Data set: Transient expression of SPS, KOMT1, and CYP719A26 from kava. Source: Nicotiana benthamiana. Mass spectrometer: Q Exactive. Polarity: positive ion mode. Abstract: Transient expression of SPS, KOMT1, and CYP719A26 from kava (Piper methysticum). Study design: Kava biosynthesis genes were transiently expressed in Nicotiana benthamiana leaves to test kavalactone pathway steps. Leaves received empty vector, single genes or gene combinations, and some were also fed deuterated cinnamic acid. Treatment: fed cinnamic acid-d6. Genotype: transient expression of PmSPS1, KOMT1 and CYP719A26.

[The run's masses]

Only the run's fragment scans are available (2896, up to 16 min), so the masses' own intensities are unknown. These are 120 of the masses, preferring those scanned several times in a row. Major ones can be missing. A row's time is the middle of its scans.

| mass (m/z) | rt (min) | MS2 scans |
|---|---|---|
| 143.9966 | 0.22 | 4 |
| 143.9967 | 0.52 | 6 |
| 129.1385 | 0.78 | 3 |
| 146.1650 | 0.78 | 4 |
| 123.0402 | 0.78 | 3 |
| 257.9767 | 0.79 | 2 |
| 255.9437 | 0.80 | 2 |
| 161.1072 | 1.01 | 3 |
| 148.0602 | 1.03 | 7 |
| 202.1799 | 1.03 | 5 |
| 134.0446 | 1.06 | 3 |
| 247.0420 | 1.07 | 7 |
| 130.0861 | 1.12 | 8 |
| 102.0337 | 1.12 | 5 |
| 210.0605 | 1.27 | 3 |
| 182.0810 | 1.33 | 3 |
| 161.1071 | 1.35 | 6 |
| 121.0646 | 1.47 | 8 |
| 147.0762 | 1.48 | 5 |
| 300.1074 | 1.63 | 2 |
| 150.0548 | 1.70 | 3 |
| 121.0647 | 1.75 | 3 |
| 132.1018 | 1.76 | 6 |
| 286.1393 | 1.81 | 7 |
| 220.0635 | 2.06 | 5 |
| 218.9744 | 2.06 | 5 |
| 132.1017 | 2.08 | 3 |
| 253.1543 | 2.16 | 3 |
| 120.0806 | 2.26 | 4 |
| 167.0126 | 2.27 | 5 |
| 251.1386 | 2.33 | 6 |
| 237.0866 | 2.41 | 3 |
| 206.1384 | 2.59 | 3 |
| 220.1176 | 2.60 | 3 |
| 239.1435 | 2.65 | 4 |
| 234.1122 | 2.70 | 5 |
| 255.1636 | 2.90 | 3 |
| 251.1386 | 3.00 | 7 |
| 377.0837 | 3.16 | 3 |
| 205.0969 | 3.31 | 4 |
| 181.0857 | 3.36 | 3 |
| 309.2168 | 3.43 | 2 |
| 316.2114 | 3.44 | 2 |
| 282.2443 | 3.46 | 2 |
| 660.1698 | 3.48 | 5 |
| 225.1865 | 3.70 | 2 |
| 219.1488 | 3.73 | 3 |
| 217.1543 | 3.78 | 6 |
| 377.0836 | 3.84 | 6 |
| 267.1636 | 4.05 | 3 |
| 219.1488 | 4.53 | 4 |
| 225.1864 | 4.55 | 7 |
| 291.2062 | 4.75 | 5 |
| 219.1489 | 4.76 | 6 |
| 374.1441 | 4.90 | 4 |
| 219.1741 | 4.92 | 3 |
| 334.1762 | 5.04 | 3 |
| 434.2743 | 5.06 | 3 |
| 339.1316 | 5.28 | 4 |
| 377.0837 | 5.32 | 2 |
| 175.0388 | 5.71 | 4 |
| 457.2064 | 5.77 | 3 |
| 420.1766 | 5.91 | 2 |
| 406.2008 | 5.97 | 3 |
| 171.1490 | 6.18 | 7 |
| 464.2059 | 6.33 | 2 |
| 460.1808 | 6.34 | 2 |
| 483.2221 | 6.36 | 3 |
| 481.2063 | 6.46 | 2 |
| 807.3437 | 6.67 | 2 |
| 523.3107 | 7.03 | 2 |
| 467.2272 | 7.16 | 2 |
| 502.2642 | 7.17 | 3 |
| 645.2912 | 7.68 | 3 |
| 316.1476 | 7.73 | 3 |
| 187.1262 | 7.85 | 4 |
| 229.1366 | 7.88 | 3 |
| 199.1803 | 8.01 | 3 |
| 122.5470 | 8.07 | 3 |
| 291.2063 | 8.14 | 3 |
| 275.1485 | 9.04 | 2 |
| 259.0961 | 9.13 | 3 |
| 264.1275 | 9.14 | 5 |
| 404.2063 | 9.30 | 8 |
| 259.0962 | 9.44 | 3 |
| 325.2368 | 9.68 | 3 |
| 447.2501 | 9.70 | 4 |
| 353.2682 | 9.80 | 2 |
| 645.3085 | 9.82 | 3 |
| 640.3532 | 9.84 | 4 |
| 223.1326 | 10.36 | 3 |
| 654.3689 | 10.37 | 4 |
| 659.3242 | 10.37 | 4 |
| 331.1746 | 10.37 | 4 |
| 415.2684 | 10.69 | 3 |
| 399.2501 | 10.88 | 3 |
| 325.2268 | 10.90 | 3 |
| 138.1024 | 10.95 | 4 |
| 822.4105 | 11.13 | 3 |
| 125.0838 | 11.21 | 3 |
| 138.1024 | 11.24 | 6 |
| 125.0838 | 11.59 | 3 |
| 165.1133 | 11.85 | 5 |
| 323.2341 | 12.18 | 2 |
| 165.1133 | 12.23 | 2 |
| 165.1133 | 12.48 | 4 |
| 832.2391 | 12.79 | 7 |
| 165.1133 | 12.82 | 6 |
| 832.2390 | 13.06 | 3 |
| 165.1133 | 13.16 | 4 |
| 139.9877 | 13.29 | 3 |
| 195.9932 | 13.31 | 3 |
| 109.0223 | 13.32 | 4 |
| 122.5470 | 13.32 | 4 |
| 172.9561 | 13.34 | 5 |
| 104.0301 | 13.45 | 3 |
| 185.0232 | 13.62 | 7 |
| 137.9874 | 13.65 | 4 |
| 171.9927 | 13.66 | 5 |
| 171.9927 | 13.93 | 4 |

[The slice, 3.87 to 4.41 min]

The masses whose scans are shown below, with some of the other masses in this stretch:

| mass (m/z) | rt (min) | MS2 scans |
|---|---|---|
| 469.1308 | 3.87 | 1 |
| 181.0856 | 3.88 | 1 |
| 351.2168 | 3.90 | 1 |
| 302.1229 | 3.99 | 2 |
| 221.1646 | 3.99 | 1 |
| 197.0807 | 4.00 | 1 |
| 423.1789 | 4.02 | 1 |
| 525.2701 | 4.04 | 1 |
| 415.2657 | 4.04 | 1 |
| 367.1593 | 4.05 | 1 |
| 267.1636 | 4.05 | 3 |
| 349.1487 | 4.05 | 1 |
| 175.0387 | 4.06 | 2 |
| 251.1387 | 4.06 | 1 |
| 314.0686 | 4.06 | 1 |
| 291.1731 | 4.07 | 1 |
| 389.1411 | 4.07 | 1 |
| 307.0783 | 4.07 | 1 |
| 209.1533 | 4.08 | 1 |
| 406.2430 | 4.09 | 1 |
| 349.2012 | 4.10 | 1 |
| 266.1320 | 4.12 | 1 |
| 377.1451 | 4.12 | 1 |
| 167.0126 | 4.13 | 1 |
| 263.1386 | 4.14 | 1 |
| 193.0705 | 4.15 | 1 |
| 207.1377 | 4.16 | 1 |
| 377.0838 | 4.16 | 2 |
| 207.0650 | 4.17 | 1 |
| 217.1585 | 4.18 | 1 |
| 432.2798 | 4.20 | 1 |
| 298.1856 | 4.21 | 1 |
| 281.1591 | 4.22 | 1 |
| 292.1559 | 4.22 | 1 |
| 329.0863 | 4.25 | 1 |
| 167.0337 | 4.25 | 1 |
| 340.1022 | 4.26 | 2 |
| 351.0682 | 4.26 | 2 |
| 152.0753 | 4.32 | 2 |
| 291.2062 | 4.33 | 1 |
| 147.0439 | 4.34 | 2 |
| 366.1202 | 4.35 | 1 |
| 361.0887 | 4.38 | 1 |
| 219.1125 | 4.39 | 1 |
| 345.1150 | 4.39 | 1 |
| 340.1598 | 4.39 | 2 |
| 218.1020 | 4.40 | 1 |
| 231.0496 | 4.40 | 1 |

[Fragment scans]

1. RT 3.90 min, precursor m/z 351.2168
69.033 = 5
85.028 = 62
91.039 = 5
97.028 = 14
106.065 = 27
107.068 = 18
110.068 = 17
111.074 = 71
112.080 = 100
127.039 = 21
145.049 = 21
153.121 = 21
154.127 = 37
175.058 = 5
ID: By mass alone: 145.049 C6H9O4+, 127.039 C6H7O3+, 106.065 C7H8N+, 97.028 C5H5O2+, 85.028 C4H5O2+, 69.033 C4H5O+.

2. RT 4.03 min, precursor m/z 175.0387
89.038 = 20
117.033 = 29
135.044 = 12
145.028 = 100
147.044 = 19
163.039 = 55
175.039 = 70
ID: Composition C10H7O3+; not identified further. (p = 1.00).
Assigned peaks:
m/z 175.039 C10H7O3+ (precursor)
m/z 147.044 C9H7O2+ (CO lost)
m/z 145.028 C9H5O2+ (CH2O lost)
m/z 117.033 C8H5O+ (C2H2O2 lost)
m/z 89.038 C7H5+ (C3H2O3 lost)

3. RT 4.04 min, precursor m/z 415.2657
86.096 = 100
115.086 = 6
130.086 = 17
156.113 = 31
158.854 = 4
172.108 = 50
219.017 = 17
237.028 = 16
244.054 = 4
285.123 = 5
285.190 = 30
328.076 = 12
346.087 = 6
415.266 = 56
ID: Likely formula C18H34N6O5 ([M+H]+, ion C18H35N6O5+). (p = 0.94). Likely class: Polypeptides.
Assigned peaks:
m/z 415.266 C18H35N6O5+ (precursor)
m/z 172.108 C7H14N3O2+
m/z 156.113 C7H14N3O+
m/z 130.086 C6H12NO2+
m/z 115.086 C5H11N2O+
m/z 86.096 C5H12N+

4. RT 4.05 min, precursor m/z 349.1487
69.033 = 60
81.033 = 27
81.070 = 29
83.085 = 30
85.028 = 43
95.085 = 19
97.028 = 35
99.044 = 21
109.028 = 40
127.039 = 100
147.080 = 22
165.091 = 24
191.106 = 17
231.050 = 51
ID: Likely formula C15H24O9 ([M+H]+, ion C15H25O9+). (p = 0.93).
Assigned peaks:
m/z 231.050 C9H11O7+ (C6H14O2 lost)
m/z 191.106 C12H15O2+
m/z 165.091 C10H13O2+ (C5H12O7 lost)
m/z 147.080 C10H11O+
m/z 127.039 C6H7O3+
m/z 109.028 C6H5O2+
m/z 99.044 C5H7O2+
m/z 97.028 C5H5O2+
m/z 95.085 C7H11+
m/z 85.028 C4H5O2+
m/z 83.085 C6H11+
m/z 81.070 C6H9+
m/z 81.033 C5H5O+
m/z 69.033 C4H5O+
Ranked candidates for C15H24O9 [M+H]+:
47% CCC=CCCOC1OC(COC(=O)CC(=O)O)C(O)C(O)C1O
53% not listed

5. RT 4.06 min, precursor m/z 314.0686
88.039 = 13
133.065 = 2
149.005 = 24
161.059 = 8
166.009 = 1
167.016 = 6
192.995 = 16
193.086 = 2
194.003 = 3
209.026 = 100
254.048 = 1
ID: Likely formula C13H15NO6S ([M+H]+, ion C13H16NO6S+). (p = 0.91).
Assigned peaks:
m/z 209.026 C10H9O3S+ (C3H7NO3 lost)
m/z 192.995 C9H5O3S+ (C4H11NO3 lost)
m/z 167.016 C8H7O2S+ (C5H9NO4 lost)
m/z 161.059 C10H9O2+ (C3H7NO4S lost)
m/z 149.005 C8H5OS+ (C5H11NO5 lost)
m/z 88.039 C3H6NO2+

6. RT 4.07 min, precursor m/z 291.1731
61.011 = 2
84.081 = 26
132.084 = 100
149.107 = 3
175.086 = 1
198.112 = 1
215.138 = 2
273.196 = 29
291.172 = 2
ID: Likely formula C13H26N2O3S ([M+H]+, ion C13H27N2O3S+). (p = 0.99).
Assigned peaks:
m/z 291.172 C13H27N2O3S+ (precursor)
m/z 132.084 C6H14NS+ (C7H13NO3 lost)
m/z 84.081 C5H10N+

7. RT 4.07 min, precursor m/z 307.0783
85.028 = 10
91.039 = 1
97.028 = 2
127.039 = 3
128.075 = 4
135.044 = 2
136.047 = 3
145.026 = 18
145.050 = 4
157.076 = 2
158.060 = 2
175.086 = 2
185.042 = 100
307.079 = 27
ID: Likely formula C13H16O7 ([M+Na]+, ion C13H16NaO7+). (p = 0.95). Likely class: Organooxygen compounds.
Assigned peaks:
m/z 307.079 C13H16NaO7+ (precursor)
m/z 185.042 C6H10NaO5+ (C7H6O2 lost)
m/z 145.026 C7H6NaO2+ (C6H10O5 lost)
m/z 85.028 C4H5O2+
Ranked candidates for C13H16O7 [M+Na]+:
28% Benzoyl-beta-D-glucoside, O=C(OC1OC(CO)C(O)C(O)C1O)c1ccccc1
21% Helicin, O=Cc1ccccc1OC1OC(CO)C(O)C(O)C1O
4% Helicid, O=Cc1ccc(OC2OC(CO)C(O)C(O)C2O)cc1
47% not listed

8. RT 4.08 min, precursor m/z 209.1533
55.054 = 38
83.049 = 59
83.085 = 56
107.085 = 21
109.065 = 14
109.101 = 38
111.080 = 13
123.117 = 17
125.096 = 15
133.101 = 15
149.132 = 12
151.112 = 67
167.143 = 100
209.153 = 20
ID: Composition C13H21O2+; not identified further. (p = 1.00).
Assigned peaks:
m/z 209.153 C13H21O2+ (precursor)
m/z 167.143 C11H19O+ (C2H2O lost)
m/z 151.112 C10H15O+ (C3H6O lost)
m/z 149.132 C11H17+ (C2H4O2 lost)
m/z 133.101 C10H13+ (C3H8O2 lost)
m/z 125.096 C8H13O+ (C5H8O lost)
m/z 123.117 C9H15+ (C4H6O2 lost)
m/z 111.080 C7H11O+ (C6H10O lost)
m/z 109.101 C8H13+ (C5H8O2 lost)
m/z 109.065 C7H9O+ (C6H12O lost)
m/z 107.085 C8H11+ (C5H10O2 lost)
m/z 83.085 C6H11+ (C7H10O2 lost)
m/z 83.049 C5H7O+ (C8H14O lost)
m/z 55.054 C4H7+ (C9H14O2 lost)

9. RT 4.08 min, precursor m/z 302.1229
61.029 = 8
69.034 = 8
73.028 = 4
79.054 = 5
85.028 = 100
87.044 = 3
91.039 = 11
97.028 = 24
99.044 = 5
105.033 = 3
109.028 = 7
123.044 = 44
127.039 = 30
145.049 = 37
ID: Elutes with scan 7, and the two masses fit one molecule, C13H16O7, as [M+Na]+ there and [M+NH4]+ here. So this ion is probably C13H20NO7+.
Assigned peaks:
m/z 145.049 C6H9O4+ (C7H11NO3 lost)
m/z 127.039 C6H7O3+ (C7H13NO4 lost)
m/z 123.044 C7H7O2+ (C6H13NO5 lost)
m/z 109.028 C6H5O2+ (C7H15NO5 lost)
m/z 99.044 C5H7O2+
m/z 97.028 C5H5O2+
m/z 91.039 C3H7O3+
m/z 85.028 C4H5O2+
m/z 79.054 C6H7+
m/z 69.034 C4H5O+
m/z 61.029 C2H5O2+

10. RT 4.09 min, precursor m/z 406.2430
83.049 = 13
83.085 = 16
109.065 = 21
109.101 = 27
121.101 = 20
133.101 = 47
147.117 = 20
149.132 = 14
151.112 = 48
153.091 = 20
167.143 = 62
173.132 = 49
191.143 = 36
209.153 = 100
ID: Likely formula C19H32O8 ([M+NH4]+, ion C19H36NO8+). (p = 0.99).
Assigned peaks:
m/z 209.153 C13H21O2+ (C6H15NO6 lost)
m/z 191.143 C13H19O+
m/z 173.132 C13H17+
m/z 167.143 C11H19O+
m/z 153.091 C9H13O2+
m/z 151.112 C10H15O+
m/z 149.132 C11H17+
m/z 147.117 C11H15+
m/z 133.101 C10H13+
m/z 121.101 C9H13+
m/z 109.101 C8H13+
m/z 109.065 C7H9O+
m/z 83.085 C6H11+
m/z 83.049 C5H7O+

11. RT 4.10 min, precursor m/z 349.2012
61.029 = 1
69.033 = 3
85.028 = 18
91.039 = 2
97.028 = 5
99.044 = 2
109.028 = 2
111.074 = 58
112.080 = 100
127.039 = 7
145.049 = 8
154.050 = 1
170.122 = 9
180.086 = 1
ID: By mass alone: 145.049 C6H9O4+, 127.039 C6H7O3+, 97.028 C5H5O2+, 85.028 C4H5O2+.

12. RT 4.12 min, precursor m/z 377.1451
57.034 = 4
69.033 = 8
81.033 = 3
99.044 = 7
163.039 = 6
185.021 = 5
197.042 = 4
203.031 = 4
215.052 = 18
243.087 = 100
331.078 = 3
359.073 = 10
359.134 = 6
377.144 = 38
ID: Formula C17H20N4O6, ion [M+H]+. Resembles Riboflavin (Cc1cc2nc3c(=O)[nH]c(=O)nc-3n(CC(O)C(O)C(O)CO)c2cc1C) but not peak for peak; possibly an isomer.
Assigned peaks:
m/z 377.144 C17H21N4O6+ (precursor)
m/z 359.134 C17H19N4O5+ (H2O lost)
m/z 243.087 C12H11N4O2+ (C5H10O4 lost)
m/z 99.044 C5H7O2+
m/z 81.033 C5H5O+
m/z 69.033 C4H5O+
m/z 57.034 C3H5O+

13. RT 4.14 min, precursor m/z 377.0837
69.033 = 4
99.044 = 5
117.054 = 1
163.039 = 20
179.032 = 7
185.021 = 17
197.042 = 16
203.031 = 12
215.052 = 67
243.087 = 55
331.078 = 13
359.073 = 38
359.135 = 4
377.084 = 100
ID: Chlorogenic Acid, O=C(C=Cc1ccc(O)c(O)c1)OC1CC(O)(C(=O)O)CC(O)C1O or a close isomer (C16H18O9, [M+Na]+). (p = 0.99).
Assigned peaks:
m/z 377.084 C16H18NaO9+ (precursor)
m/z 359.073 C16H16NaO8+ (H2O lost)
m/z 331.078 C15H16NaO7+ (CH2O2 lost)
m/z 215.052 C7H12NaO6+ (C9H6O3 lost)
m/z 203.031 C9H8NaO4+ (C7H10O5 lost)
m/z 197.042 C7H10NaO5+ (C9H8O4 lost)
m/z 185.021 C9H6NaO3+ (C7H12O6 lost)
m/z 179.032 C7H8NaO4+ (C9H10O5 lost)
m/z 163.039 C9H7O3+
m/z 99.044 C5H7O2+
m/z 69.033 C4H5O+
Ranked candidates for C16H18O9 [M+Na]+:
41% Chlorogenic Acid, O=C(C=Cc1ccc(O)c(O)c1)OC1CC(O)(C(=O)O)CC(O)C1O
23% Cryptochlorogenic acid, O=C(C=Cc1ccc(O)c(O)c1)OC1C(O)CC(O)(C(=O)O)CC1O
6% 1-Caffeoylquinic acid, O=C(C=Cc1ccc(O)c(O)c1)OC1(C(=O)O)CC(O)C(O)C(O)C1
5% O=C(C=Cc1ccc(O)c(O)c1)OC1CC(O)CC(O)(C(=O)O)C1O
4% O=C(C=Cc1cccc(O)c1O)OC1C(O)CC(O)(C(=O)O)CC1O
21% not listed

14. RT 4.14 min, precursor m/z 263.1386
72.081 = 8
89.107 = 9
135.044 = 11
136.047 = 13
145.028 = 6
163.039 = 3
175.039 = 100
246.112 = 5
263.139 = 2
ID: Composition C14H19N2O3+; not identified further. (p = 1.00).
Assigned peaks:
m/z 263.139 C14H19N2O3+ (precursor)
m/z 246.112 C14H16NO3+ (NH3 lost)
m/z 175.039 C10H7O3+ (C4H12N2 lost)
m/z 145.028 C9H5O2+ (C5H14N2O lost)
m/z 135.044 C8H7O2+ (C6H12N2O lost)
m/z 89.107 C4H13N2+ (C10H6O3 lost)
m/z 72.081 C4H10N+ (C10H9NO3 lost)

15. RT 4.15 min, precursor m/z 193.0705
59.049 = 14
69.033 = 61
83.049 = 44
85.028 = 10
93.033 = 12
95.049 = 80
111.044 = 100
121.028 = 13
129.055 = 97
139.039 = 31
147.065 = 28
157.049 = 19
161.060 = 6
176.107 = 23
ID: [M+H]+, C7H12O6, O=C(O)C1(O)CC(O)C(O)C(O)C1, Quinic acid [level 2].
Assigned peaks:
m/z 157.049 C7H9O4+ (2 H2O lost)
m/z 147.065 C6H11O4+ (CH2O2 lost)
m/z 139.039 C7H7O3+ (3 H2O lost)
m/z 129.055 C6H9O3+ (CH2O2 + H2O lost)
m/z 121.028 C7H5O2+
m/z 111.044 C6H7O2+
m/z 95.049 C6H7O+
m/z 93.033 C6H5O+
m/z 85.028 C4H5O2+ (C3H8O4 lost)
m/z 83.049 C5H7O+ (C2H6O5 lost)
m/z 69.033 C4H5O+ (C3H8O5 lost)

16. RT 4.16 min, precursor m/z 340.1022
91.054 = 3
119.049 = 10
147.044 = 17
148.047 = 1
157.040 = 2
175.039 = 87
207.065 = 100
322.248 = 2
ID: Composition C15H18NO8+; not identified further. (p = 1.00).
Assigned peaks:
m/z 207.065 C11H11O4+ (C4H7NO4 lost)
m/z 175.039 C10H7O3+ (C5H11NO5 lost)
m/z 147.044 C9H7O2+ (C6H11NO6 lost)
m/z 119.049 C8H7O+

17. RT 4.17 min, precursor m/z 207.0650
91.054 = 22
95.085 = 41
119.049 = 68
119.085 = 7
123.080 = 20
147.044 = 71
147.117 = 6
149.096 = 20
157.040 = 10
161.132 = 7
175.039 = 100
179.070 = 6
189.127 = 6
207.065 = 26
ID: Composition C11H11O4+; not identified further. (p = 1.00).
Assigned peaks:
m/z 207.065 C11H11O4+ (precursor)
m/z 179.070 C10H11O3+ (CO lost)
m/z 175.039 C10H7O3+ (CH4O lost)
m/z 147.044 C9H7O2+ (C2H4O2 lost)
m/z 123.080 C8H11O+ (C3O3 lost)
m/z 119.085 C9H11+ (C2O4 lost)
m/z 119.049 C8H7O+ (C3H4O3 lost)
m/z 91.054 C7H7+ (C4H4O4 lost)

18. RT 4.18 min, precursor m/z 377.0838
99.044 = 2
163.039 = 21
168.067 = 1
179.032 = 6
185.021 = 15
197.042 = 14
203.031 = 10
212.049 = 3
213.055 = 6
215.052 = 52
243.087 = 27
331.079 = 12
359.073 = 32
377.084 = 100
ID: Chlorogenic Acid, O=C(C=Cc1ccc(O)c(O)c1)OC1CC(O)(C(=O)O)CC(O)C1O or a close isomer (C16H18O9, [M+Na]+). (p = 0.99).
Assigned peaks:
m/z 377.084 C16H18NaO9+ (precursor)
m/z 359.073 C16H16NaO8+ (H2O lost)
m/z 215.052 C7H12NaO6+ (C9H6O3 lost)
m/z 213.055 C13H9O3+
m/z 203.031 C9H8NaO4+ (C7H10O5 lost)
m/z 197.042 C7H10NaO5+ (C9H8O4 lost)
m/z 185.021 C9H6NaO3+ (C7H12O6 lost)
m/z 179.032 C7H8NaO4+ (C9H10O5 lost)
m/z 163.039 C9H7O3+
Ranked candidates for C16H18O9 [M+Na]+:
41% Chlorogenic Acid, O=C(C=Cc1ccc(O)c(O)c1)OC1CC(O)(C(=O)O)CC(O)C1O
23% Cryptochlorogenic acid, O=C(C=Cc1ccc(O)c(O)c1)OC1C(O)CC(O)(C(=O)O)CC1O
6% 1-Caffeoylquinic acid, O=C(C=Cc1ccc(O)c(O)c1)OC1(C(=O)O)CC(O)C(O)C(O)C1
5% O=C(C=Cc1ccc(O)c(O)c1)OC1CC(O)CC(O)(C(=O)O)C1O
4% O=C(C=Cc1cccc(O)c1O)OC1C(O)CC(O)(C(=O)O)CC1O
21% not listed

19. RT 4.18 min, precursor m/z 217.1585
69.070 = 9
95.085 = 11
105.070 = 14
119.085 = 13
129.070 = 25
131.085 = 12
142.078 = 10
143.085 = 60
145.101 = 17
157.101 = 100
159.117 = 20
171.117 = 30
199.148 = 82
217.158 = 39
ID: Composition C15H21O+; not identified further. (p = 1.00). Likely class: Prenol lipids.
Assigned peaks:
m/z 217.158 C15H21O+ (precursor)
m/z 199.148 C15H19+ (H2O lost)
m/z 171.117 C13H15+ (C2H6O lost)
m/z 159.117 C12H15+ (C3H6O lost)
m/z 157.101 C12H13+ (C3H8O lost)
m/z 145.101 C11H13+ (C4H8O lost)
m/z 143.085 C11H11+ (C4H10O lost)
m/z 142.078 C11H10+•
m/z 131.085 C10H11+ (C5H10O lost)
m/z 129.070 C10H9+ (C5H12O lost)
m/z 119.085 C9H11+ (C6H10O lost)
m/z 105.070 C8H9+ (C7H12O lost)
m/z 95.085 C7H11+ (C8H10O lost)
m/z 69.070 C5H9+ (C10H12O lost)

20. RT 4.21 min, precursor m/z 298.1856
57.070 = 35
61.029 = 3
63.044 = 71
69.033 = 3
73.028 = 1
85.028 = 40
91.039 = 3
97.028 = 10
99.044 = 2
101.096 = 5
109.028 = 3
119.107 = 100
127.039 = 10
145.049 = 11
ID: Likely formula C12H24O7 ([M+NH4]+, ion C12H28NO7+). (p = 1.00). Likely class: Organooxygen compounds.
Assigned peaks:
m/z 145.049 C6H9O4+
m/z 127.039 C6H7O3+
m/z 119.107 C6H15O2+ (C6H13NO5 lost)
m/z 101.096 C6H13O+ (C6H15NO6 lost)
m/z 97.028 C5H5O2+
m/z 85.028 C4H5O2+
m/z 63.044 C2H7O2+
m/z 57.070 C4H9+
Ranked candidates for C12H24O7 [M+NH4]+:
19% 2-(2-butoxyethoxy)-6-(hydroxymethyl)oxane-3,4,5-triol, CCCCOCCOC1OC(CO)C(O)C(O)C1O (in silico)
81% not listed

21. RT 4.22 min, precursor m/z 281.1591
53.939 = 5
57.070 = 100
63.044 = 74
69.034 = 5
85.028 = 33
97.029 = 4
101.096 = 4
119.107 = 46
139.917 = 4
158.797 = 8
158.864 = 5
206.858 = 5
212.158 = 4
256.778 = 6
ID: Appears at about the same time as scan 20, and the two masses fit one molecule, C12H24O7, as [M+NH4]+ there and [M+H]+ here. That would make the ion C12H25O7+.
Assigned peaks:
m/z 119.107 C6H15O2+ (C6H10O5 lost)
m/z 101.096 C6H13O+ (C6H12O6 lost)
m/z 97.029 C5H5O2+
m/z 85.028 C4H5O2+
m/z 69.034 C4H5O+
m/z 63.044 C2H7O2+
m/z 57.070 C4H9+
Ranked candidates for C12H24O7 [M+H]+:
22% 2-(2-butoxyethoxy)-6-(hydroxymethyl)oxane-3,4,5-triol, CCCCOCCOC1OC(CO)C(O)C(O)C1O (in silico)
78% not listed

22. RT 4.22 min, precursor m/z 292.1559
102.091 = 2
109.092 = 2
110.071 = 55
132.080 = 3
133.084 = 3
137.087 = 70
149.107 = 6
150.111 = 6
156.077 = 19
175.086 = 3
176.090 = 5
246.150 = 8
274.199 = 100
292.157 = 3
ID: By mass alone: 149.107 C9H13N2+, 110.071 C5H8N3+. Often a marker: 110.071 (histidine immonium); isomers are possible.

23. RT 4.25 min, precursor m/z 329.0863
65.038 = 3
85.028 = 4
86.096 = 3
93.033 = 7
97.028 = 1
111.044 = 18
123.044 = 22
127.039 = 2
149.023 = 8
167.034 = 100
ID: Likely formula C14H16O9 ([M+H]+, ion C14H17O9+). (p = 0.94).
Assigned peaks:
m/z 167.034 C8H7O4+ (C6H10O5 lost)
m/z 149.023 C8H5O3+ (C6H12O6 lost)
m/z 123.044 C7H7O2+
m/z 111.044 C6H7O2+
m/z 93.033 C6H5O+
m/z 85.028 C4H5O2+
Ranked candidates for C14H16O9 [M+H]+:
13% O=C(OC1OC(CO)C(O)C(O)C1O)c1ccc2c(c1)OCO2 (in silico)
87% not listed

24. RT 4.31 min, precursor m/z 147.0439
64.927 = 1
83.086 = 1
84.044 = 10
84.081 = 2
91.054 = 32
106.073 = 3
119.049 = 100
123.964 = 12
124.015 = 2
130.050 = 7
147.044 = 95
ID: Composition C9H7O2+; not identified further. (p = 1.00).
Assigned peaks:
m/z 147.044 C9H7O2+ (precursor)
m/z 119.049 C8H7O+ (CO lost)
m/z 91.054 C7H7+ (C2O2 lost)

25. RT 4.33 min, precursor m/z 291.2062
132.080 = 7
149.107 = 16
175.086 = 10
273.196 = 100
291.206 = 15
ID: Likely formula C17H26N2O2 ([M+H]+, ion C17H27N2O2+). (p = 1.00).
Assigned peaks:
m/z 291.206 C17H27N2O2+ (precursor)
m/z 273.196 C17H25N2O+ (H2O lost)
m/z 175.086 C10H11N2O+ (C7H16O lost)
m/z 149.107 C9H13N2+ (C8H14O2 lost)
m/z 132.080 C9H10N+ (C8H17NO2 lost)

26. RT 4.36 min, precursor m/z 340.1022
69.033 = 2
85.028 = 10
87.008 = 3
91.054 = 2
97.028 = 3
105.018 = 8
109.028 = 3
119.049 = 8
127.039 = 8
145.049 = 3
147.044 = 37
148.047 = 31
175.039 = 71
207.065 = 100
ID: Composition C15H18NO8+; not identified further. (p = 1.00).
Assigned peaks:
m/z 207.065 C11H11O4+ (C4H7NO4 lost)
m/z 175.039 C10H7O3+ (C5H11NO5 lost)
m/z 147.044 C9H7O2+ (C6H11NO6 lost)
m/z 127.039 C6H7O3+
m/z 119.049 C8H7O+
m/z 105.018 C3H5O4+
m/z 85.028 C4H5O2+

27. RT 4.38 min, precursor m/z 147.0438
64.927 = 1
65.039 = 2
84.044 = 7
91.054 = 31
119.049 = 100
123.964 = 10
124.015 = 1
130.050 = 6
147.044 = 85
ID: Composition C9H7O2+; not identified further. May be an in-source fragment. (p = 1.00).
Assigned peaks:
m/z 147.044 C9H7O2+ (precursor)
m/z 119.049 C8H7O+ (CO lost)
m/z 91.054 C7H7+ (C2O2 lost)

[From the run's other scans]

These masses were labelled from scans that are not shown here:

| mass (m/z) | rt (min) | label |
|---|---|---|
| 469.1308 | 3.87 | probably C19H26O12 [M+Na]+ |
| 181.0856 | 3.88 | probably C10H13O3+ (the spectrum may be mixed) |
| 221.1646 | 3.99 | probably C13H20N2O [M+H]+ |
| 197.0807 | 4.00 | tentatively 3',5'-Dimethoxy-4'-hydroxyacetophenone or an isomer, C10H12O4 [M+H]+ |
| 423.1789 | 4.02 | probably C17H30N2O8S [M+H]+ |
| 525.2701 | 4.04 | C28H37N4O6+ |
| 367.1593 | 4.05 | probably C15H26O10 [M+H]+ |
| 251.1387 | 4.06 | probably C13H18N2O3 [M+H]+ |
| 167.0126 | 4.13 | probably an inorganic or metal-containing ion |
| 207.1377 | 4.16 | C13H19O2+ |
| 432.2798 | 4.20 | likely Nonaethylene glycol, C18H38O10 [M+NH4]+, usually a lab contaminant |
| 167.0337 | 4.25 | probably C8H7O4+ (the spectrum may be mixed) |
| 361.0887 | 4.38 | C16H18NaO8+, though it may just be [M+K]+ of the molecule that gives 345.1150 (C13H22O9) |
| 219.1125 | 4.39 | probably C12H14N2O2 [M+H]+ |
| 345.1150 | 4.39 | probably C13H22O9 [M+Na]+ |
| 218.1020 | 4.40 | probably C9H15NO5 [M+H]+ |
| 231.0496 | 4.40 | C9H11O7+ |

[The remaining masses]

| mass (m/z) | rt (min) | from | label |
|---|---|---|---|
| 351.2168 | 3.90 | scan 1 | unknown |
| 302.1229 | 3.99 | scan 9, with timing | probably [M+NH4]+ of the molecule that gives 307.0783 (C13H16O7) |
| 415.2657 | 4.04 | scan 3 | probably C18H34N6O5 [M+H]+ |
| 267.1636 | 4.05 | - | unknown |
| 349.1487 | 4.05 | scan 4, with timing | probably [M+H-H2O]+ of the molecule that gives 367.1593 (C15H26O10) |
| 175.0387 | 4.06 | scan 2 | C10H7O3+ |
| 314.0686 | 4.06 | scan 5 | probably C13H15NO6S [M+H]+ |
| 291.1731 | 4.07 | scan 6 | probably C13H26N2O3S [M+H]+ |
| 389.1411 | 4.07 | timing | probably [M+Na]+ of the molecule that gives 367.1593 (C15H26O10) |
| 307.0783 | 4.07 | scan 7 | probably C13H16O7 [M+Na]+ |
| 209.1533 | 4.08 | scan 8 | C13H21O2+ |
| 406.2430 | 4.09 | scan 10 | probably C19H32O8 [M+NH4]+ |
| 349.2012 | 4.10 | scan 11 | unknown |
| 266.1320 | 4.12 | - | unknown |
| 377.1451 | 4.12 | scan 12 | tentatively Riboflavin or an isomer, C17H20N4O6 [M+H]+ |
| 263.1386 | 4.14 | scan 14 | C14H19N2O3+ |
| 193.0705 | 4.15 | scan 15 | putatively Quinic acid, C7H12O6 [M+H]+ |
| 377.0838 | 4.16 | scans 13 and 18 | Chlorogenic Acid or an isomer, C16H18O9 [M+Na]+ |
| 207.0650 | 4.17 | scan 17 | C11H11O4+ |
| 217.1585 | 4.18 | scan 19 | C15H21O+ |
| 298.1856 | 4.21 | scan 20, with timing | probably [M+NH4]+ of the molecule that gives 281.1591 (C12H24O7) |
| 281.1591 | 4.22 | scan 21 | probably C12H24O7 [M+H]+ |
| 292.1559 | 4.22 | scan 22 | unknown |
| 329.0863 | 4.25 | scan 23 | probably C14H16O9 [M+H]+ |
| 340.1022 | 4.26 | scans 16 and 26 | C15H18NO8+ |
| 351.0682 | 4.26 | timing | probably [M+Na]+ of the molecule that gives 329.0863 (C14H16O9) |
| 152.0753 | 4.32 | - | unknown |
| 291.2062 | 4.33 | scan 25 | probably C17H26N2O2 [M+H]+ |
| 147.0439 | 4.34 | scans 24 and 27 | C9H7O2+ |
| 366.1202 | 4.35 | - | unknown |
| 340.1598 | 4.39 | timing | probably [M+NH4]+ of the molecule that gives 345.1150 (C13H22O9) |

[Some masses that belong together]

- At 4.05 min, 3 masses probably come from one molecule, C15H26O10: 367.1593 [M+H]+, 389.1411 [M+Na]+ and 349.1487 [M+H-H2O]+.
- At 4.07 min, 2 masses probably come from one molecule, C13H16O7: 307.0783 [M+Na]+ and 302.1229 [M+NH4]+.
- At 4.22 min, 2 masses probably come from one molecule, C12H24O7: 281.1591 [M+H]+ and 298.1856 [M+NH4]+.
- At 4.25 min, 2 masses probably come from one molecule, C14H16O9: 329.0863 [M+H]+ and 351.0682 [M+Na]+.
- At 4.39 min, 2 masses probably come from one molecule, C13H22O9: 345.1150 [M+Na]+ and 340.1598 [M+NH4]+.